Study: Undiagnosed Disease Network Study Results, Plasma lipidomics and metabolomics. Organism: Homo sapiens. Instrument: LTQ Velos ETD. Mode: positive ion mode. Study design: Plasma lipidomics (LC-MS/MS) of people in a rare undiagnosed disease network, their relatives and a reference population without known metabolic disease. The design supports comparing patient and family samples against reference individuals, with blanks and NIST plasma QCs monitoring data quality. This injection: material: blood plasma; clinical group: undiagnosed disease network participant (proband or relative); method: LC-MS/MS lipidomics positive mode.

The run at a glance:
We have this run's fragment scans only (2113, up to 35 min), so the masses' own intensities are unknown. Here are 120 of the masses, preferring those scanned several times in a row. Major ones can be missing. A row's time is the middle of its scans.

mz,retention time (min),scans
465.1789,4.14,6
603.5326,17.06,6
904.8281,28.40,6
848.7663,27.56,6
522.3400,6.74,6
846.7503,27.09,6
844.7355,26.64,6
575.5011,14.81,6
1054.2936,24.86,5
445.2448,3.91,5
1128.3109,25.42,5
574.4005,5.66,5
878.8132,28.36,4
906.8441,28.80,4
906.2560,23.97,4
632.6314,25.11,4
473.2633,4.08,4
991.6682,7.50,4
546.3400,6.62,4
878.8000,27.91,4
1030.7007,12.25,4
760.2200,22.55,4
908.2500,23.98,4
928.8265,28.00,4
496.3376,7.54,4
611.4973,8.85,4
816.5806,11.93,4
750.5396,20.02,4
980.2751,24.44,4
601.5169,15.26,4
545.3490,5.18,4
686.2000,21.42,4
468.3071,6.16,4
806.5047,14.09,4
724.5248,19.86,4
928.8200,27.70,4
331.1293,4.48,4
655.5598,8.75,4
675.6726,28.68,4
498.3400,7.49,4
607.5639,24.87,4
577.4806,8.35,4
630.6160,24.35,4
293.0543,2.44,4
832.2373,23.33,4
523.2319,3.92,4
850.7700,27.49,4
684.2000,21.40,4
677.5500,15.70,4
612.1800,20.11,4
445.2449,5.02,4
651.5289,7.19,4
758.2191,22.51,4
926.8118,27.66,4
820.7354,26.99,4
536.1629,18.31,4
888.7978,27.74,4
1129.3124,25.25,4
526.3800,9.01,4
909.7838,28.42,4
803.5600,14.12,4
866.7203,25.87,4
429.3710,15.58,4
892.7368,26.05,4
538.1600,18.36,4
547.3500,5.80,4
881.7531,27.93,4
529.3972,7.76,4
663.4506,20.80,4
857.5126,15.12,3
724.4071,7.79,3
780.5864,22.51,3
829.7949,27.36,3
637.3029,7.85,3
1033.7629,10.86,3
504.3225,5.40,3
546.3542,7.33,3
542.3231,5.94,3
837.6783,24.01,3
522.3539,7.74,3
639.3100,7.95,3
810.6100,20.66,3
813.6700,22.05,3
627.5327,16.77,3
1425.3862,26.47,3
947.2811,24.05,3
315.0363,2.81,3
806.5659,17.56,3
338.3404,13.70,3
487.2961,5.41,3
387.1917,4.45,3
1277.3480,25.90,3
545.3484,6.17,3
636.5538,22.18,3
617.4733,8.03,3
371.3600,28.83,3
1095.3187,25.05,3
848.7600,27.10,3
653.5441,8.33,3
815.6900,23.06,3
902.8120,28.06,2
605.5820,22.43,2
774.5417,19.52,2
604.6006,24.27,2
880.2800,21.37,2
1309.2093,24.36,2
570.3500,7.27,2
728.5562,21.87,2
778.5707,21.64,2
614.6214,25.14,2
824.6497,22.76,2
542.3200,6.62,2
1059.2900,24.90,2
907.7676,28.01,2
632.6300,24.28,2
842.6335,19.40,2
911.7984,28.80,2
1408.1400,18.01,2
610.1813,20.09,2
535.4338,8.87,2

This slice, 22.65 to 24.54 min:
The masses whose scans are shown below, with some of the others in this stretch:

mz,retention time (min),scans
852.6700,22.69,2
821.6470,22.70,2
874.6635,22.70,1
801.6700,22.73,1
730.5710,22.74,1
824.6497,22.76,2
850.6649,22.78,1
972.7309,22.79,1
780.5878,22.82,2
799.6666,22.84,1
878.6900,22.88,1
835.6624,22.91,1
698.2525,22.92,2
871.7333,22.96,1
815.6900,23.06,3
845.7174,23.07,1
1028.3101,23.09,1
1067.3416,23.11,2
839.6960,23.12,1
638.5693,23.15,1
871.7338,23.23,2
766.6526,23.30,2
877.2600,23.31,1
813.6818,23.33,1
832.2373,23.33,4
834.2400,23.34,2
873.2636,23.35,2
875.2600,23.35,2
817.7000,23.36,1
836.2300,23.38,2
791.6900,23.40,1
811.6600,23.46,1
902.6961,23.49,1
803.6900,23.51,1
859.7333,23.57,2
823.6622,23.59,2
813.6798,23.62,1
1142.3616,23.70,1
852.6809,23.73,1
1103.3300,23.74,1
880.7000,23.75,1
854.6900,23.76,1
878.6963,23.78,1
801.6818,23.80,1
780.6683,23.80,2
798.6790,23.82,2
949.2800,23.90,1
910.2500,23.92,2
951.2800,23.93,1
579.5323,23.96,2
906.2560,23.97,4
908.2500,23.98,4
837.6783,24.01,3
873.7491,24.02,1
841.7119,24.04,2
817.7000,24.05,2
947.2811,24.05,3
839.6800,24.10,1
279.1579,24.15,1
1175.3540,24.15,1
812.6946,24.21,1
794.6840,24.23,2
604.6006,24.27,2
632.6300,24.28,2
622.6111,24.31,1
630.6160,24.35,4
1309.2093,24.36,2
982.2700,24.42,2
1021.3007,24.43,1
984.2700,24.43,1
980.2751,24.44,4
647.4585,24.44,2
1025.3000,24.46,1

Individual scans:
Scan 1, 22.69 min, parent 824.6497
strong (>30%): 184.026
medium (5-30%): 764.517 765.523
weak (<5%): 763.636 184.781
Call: Composition C48H91NO7P+; not identified further. This scan alone may not settle the call. Some main peaks are unassigned, so the spectrum may be mixed.

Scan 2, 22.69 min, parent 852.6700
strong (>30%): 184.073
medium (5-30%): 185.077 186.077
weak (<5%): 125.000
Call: A weak lead: PC O-42:5, C50H92NO7P, [M+H]+. The selected precursor is its M+2 isotope peak. Estimated probability 0.64.

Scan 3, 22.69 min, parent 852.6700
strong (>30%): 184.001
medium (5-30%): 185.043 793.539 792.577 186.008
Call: Tentative composition C50H93NO7P+. The selected precursor is its M+2 isotope peak. Estimated probability 0.52.

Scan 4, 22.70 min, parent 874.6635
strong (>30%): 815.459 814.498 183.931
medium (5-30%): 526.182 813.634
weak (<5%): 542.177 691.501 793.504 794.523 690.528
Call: Tentative composition C52H93NO7P+. This scan alone may not settle the call. Some main peaks are unassigned, so the spectrum may be mixed.

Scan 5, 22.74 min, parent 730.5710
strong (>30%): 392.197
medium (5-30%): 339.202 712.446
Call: Tentative composition C41H81NO7P+. This scan alone may not settle the call.

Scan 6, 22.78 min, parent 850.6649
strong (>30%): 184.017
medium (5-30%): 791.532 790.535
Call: Composition C50H93NO7P+; not identified further. This scan alone may not settle the call.

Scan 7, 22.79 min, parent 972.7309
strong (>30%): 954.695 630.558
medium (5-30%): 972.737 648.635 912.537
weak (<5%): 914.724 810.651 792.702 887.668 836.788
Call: Composition C54H102NO13+; not identified further. Estimated probability 0.97. Class: Sphingolipids. This scan alone may not settle the call.
Peaks: 630.558 C41H74O4+•; 914.724 C52H100NO11+; 954.695 C54H98O13+•; 972.737 C54H102NO13+ (precursor)

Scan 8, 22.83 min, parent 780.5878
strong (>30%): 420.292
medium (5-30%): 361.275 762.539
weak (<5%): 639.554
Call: Tentative composition C45H83NO7P+. Estimated probability 0.84. Class: Glycerophospholipids. This scan alone may not settle the call.
Peaks: 361.275 C23H37O3+

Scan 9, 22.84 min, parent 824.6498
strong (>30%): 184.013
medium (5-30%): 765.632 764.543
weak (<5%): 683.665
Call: Tentative composition C48H91NO7P+. This scan alone may not settle the call. Estimated probability 0.82.

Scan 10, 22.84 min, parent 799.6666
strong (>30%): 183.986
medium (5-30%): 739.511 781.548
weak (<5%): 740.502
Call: Tentative composition C46H92N2O6P+. This scan alone may not settle the call. Some main peaks are unassigned, so the spectrum may be mixed.

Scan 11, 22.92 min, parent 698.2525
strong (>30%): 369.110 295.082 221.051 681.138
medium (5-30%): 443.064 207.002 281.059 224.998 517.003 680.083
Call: Reads as siloxane background ion. This scan alone may not settle the call. Estimated probability 0.93.

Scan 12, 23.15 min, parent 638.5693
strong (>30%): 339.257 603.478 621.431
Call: Tentative composition C39H76NO5+.

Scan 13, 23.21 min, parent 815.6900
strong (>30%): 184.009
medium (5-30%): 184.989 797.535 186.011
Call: Tentative composition C47H94N2O6P+. The selected precursor is its M+2 isotope peak.

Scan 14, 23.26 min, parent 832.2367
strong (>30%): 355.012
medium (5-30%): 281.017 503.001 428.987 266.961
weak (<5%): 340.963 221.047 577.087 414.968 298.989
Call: Reads as siloxane background ion. This scan alone may not settle the call. Estimated probability 0.93.

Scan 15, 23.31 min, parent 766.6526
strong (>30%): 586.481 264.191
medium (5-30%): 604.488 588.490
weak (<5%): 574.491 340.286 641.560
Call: Composition C46H88NO7+; not identified further. This scan alone may not settle the call.

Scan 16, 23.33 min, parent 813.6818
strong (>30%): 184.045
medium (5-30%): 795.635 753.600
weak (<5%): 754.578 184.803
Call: Tentative composition C47H94N2O6P+. This scan alone may not settle the call.

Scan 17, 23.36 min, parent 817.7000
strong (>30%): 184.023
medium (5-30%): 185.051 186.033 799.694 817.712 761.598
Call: Tentative composition C47H96N2O6P+. The selected precursor is its M+2 isotope peak.

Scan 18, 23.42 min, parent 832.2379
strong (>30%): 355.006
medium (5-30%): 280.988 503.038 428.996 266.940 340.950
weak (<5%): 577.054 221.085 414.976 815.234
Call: Reads as siloxane background ion. This scan alone may not settle the call. Estimated probability 0.93.

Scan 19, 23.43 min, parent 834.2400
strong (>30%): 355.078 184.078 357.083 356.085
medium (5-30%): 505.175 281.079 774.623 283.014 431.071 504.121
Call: Reads as siloxane background ion. This scan alone may not settle the call. Estimated probability 0.93.

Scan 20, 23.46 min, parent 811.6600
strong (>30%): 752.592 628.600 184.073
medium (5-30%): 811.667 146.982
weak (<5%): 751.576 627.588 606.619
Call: Likely the lipid SM 40:0;O2 (C45H93N2O6P, [M+Na]+). Estimated probability 0.77.
Peaks: 146.982 C2H5NaO4P+; 752.592 C42H84NNaO6P+; 811.667 C45H93N2NaO6P+ (precursor)

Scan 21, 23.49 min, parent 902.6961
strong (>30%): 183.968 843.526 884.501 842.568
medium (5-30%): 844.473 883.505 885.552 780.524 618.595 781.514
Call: Tentative composition C54H97NO7P+. This scan alone may not settle the call. Some main peaks are unassigned, so the spectrum may be mixed.

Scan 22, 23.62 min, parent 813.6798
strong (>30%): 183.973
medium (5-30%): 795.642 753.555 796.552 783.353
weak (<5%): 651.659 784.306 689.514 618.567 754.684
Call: Composition C47H94N2O6P+; not identified further. This scan alone may not settle the call. Some main peaks are unassigned, so the spectrum may be mixed.

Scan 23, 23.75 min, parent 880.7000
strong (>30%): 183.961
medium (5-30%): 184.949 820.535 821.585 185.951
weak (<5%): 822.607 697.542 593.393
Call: Tentative composition C52H97NO7P+. The selected precursor is its M+2 isotope peak.

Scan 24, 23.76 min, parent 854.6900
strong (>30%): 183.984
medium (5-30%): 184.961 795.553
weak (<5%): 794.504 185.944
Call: Tentative composition C50H95NO7P+. The selected precursor is its M+2 isotope peak.

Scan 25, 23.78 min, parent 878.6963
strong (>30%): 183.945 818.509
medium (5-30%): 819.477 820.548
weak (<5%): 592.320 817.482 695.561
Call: Tentative composition C52H97NO7P+. This scan alone may not settle the call. Some main peaks are unassigned, so the spectrum may be mixed.

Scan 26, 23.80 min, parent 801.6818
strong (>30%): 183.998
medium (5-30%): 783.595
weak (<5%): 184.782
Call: Tentative composition C46H94N2O6P+. This scan alone may not settle the call.

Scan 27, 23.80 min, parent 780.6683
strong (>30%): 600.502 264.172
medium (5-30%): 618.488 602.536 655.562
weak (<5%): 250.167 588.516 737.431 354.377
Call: Composition C47H90NO7+; not identified further. This scan alone may not settle the call. Some main peaks are unassigned, so the spectrum may be mixed.

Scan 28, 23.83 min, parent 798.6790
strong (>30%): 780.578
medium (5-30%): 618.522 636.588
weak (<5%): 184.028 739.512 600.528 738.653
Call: Tentative composition C47H92NO8+. This scan alone may not settle the call. Some main peaks are unassigned, so the spectrum may be mixed.

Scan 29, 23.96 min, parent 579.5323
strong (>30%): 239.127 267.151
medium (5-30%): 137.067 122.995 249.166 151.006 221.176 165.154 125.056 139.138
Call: Composition C37H71O4+; not identified further. This scan alone may not settle the call.

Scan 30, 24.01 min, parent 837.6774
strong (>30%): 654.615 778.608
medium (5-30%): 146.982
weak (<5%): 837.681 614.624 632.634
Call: Likely the lipid SM 42:1;O2 (C47H95N2O6P, [M+Na]+). Estimated probability 0.83.
Peaks: 146.982 C2H5NaO4P+; 778.608 C44H86NNaO6P+; 837.681 C47H95N2NaO6P+ (precursor)

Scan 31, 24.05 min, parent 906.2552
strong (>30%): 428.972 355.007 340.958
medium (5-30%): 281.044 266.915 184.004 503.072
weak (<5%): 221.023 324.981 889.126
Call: Reads as siloxane background ion. This scan alone may not settle the call. Estimated probability 0.93.

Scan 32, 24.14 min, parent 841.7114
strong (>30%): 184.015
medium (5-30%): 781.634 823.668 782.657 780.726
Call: Likely the lipid SM 44:2;O2 (C49H97N2O6P, [M+H]+). This scan alone may not settle the call. Estimated probability 0.84.
Peaks: 184.015 C7H7NO3P+; 781.634 C46H88NO6P+•

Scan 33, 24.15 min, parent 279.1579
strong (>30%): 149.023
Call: Ion C16H23O4+, likely [M+H]+ of C16H22O4; structure open. Estimated probability 0.77.
Peaks: 149.023 C8H5O3+
Structure candidates for C16H22O4 [M+H]+, most likely first: Dibutyl phthalate, CCCCOC(=O)c1ccccc1C(=O)OCCCC: 27%; Diisobutyl phthalate, CC(C)COC(=O)c1ccccc1C(=O)OCC(C)C: 6%; Octyl hydrogen phthalate, CCCCCCCCOC(=O)c1ccccc1C(=O)O: 5%; other: 62%

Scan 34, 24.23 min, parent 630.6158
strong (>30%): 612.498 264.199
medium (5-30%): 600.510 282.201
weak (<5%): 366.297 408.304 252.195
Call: Composition C42H80NO2+; not identified further. This scan alone may not settle the call. Some main peaks are unassigned, so the spectrum may be mixed.

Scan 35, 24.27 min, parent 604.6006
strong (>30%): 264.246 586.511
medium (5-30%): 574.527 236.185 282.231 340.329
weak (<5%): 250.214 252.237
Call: Reads as inorganic or metal-containing ion. Estimated probability 0.80.

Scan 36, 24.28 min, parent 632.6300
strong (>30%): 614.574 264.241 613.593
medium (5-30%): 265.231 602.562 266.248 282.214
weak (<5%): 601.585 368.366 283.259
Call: Composition C42H82NO2+; not identified further. This scan alone may not settle the call. Some main peaks are unassigned, so the spectrum may be mixed.

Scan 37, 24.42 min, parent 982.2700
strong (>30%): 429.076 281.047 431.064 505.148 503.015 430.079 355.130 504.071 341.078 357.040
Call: Reads as siloxane background ion. This scan alone may not settle the call. Estimated probability 0.93.

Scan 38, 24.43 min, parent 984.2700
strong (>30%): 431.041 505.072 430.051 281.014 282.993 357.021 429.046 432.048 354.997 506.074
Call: Reads as siloxane background ion. This scan alone may not settle the call. Estimated probability 0.93.

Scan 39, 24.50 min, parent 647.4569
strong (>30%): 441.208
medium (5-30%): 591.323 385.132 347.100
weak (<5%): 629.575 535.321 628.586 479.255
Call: Composition C42H64O3P+; not identified further. This scan alone may not settle the call.

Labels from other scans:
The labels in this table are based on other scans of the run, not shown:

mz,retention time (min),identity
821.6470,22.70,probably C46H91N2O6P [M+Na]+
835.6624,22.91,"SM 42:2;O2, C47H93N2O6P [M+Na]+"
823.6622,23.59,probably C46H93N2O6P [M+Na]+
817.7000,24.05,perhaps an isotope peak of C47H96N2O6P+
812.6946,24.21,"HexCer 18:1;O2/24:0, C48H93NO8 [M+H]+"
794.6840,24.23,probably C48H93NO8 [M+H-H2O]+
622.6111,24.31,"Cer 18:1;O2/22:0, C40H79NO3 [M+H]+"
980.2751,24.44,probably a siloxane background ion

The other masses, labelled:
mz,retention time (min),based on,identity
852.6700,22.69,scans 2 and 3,perhaps an isotope peak of C50H93NO7P+
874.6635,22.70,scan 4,tentatively C52H93NO7P+ (the spectrum may be mixed)
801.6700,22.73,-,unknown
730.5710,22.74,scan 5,tentatively C41H81NO7P+
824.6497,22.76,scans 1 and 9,probably C48H91NO7P+ (the spectrum may be mixed)
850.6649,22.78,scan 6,probably C50H93NO7P+
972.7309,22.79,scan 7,probably C54H102NO13+
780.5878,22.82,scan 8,tentatively C45H83NO7P+
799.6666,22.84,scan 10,tentatively C46H92N2O6P+ (the spectrum may be mixed)
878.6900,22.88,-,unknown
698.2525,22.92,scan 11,probably a siloxane background ion
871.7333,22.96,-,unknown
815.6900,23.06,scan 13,perhaps an isotope peak of C47H94N2O6P+
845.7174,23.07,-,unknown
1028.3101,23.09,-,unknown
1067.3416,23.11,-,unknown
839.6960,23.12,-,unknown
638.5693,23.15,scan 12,tentatively C39H76NO5+
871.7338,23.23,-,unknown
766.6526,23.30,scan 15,probably C46H88NO7+
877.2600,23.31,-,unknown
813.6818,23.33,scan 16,tentatively C47H94N2O6P+
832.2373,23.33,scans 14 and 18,probably a siloxane background ion
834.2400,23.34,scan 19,probably a siloxane background ion
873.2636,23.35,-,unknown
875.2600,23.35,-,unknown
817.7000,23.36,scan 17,perhaps an isotope peak of C47H96N2O6P+
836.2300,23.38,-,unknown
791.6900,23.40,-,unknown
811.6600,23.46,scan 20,"likely SM 40:0;O2, C45H93N2O6P [M+Na]+"
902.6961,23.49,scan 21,tentatively C54H97NO7P+ (the spectrum may be mixed)
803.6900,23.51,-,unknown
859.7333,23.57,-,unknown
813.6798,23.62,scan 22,probably C47H94N2O6P+ (the spectrum may be mixed)
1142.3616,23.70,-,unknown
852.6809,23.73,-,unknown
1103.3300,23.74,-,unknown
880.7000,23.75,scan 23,perhaps an isotope peak of C52H97NO7P+
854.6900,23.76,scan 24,perhaps an isotope peak of C50H95NO7P+
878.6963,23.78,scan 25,tentatively C52H97NO7P+ (the spectrum may be mixed)
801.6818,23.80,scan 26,tentatively C46H94N2O6P+
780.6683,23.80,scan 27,probably C47H90NO7+ (the spectrum may be mixed)
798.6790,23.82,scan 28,tentatively C47H92NO8+ (the spectrum may be mixed)
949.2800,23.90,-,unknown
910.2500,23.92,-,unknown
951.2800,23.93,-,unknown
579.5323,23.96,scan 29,probably C37H71O4+
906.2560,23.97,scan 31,probably a siloxane background ion
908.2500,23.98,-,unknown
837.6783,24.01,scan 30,"likely SM 42:1;O2, C47H95N2O6P [M+Na]+"
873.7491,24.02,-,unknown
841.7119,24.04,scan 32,"likely SM 44:2;O2, C49H97N2O6P [M+H]+"
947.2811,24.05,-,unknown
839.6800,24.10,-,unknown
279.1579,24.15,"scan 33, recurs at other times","probably C16H22O4 [M+H]+ (perhaps background, or a peak's tail)"
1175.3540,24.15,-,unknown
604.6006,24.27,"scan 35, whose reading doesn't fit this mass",unknown
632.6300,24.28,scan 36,probably C42H82NO2+ (the spectrum may be mixed)
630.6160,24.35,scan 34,probably C42H80NO2+ (the spectrum may be mixed)
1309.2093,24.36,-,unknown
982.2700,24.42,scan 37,probably a siloxane background ion
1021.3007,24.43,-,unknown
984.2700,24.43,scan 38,probably a siloxane background ion
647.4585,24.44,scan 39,probably C42H64O3P+
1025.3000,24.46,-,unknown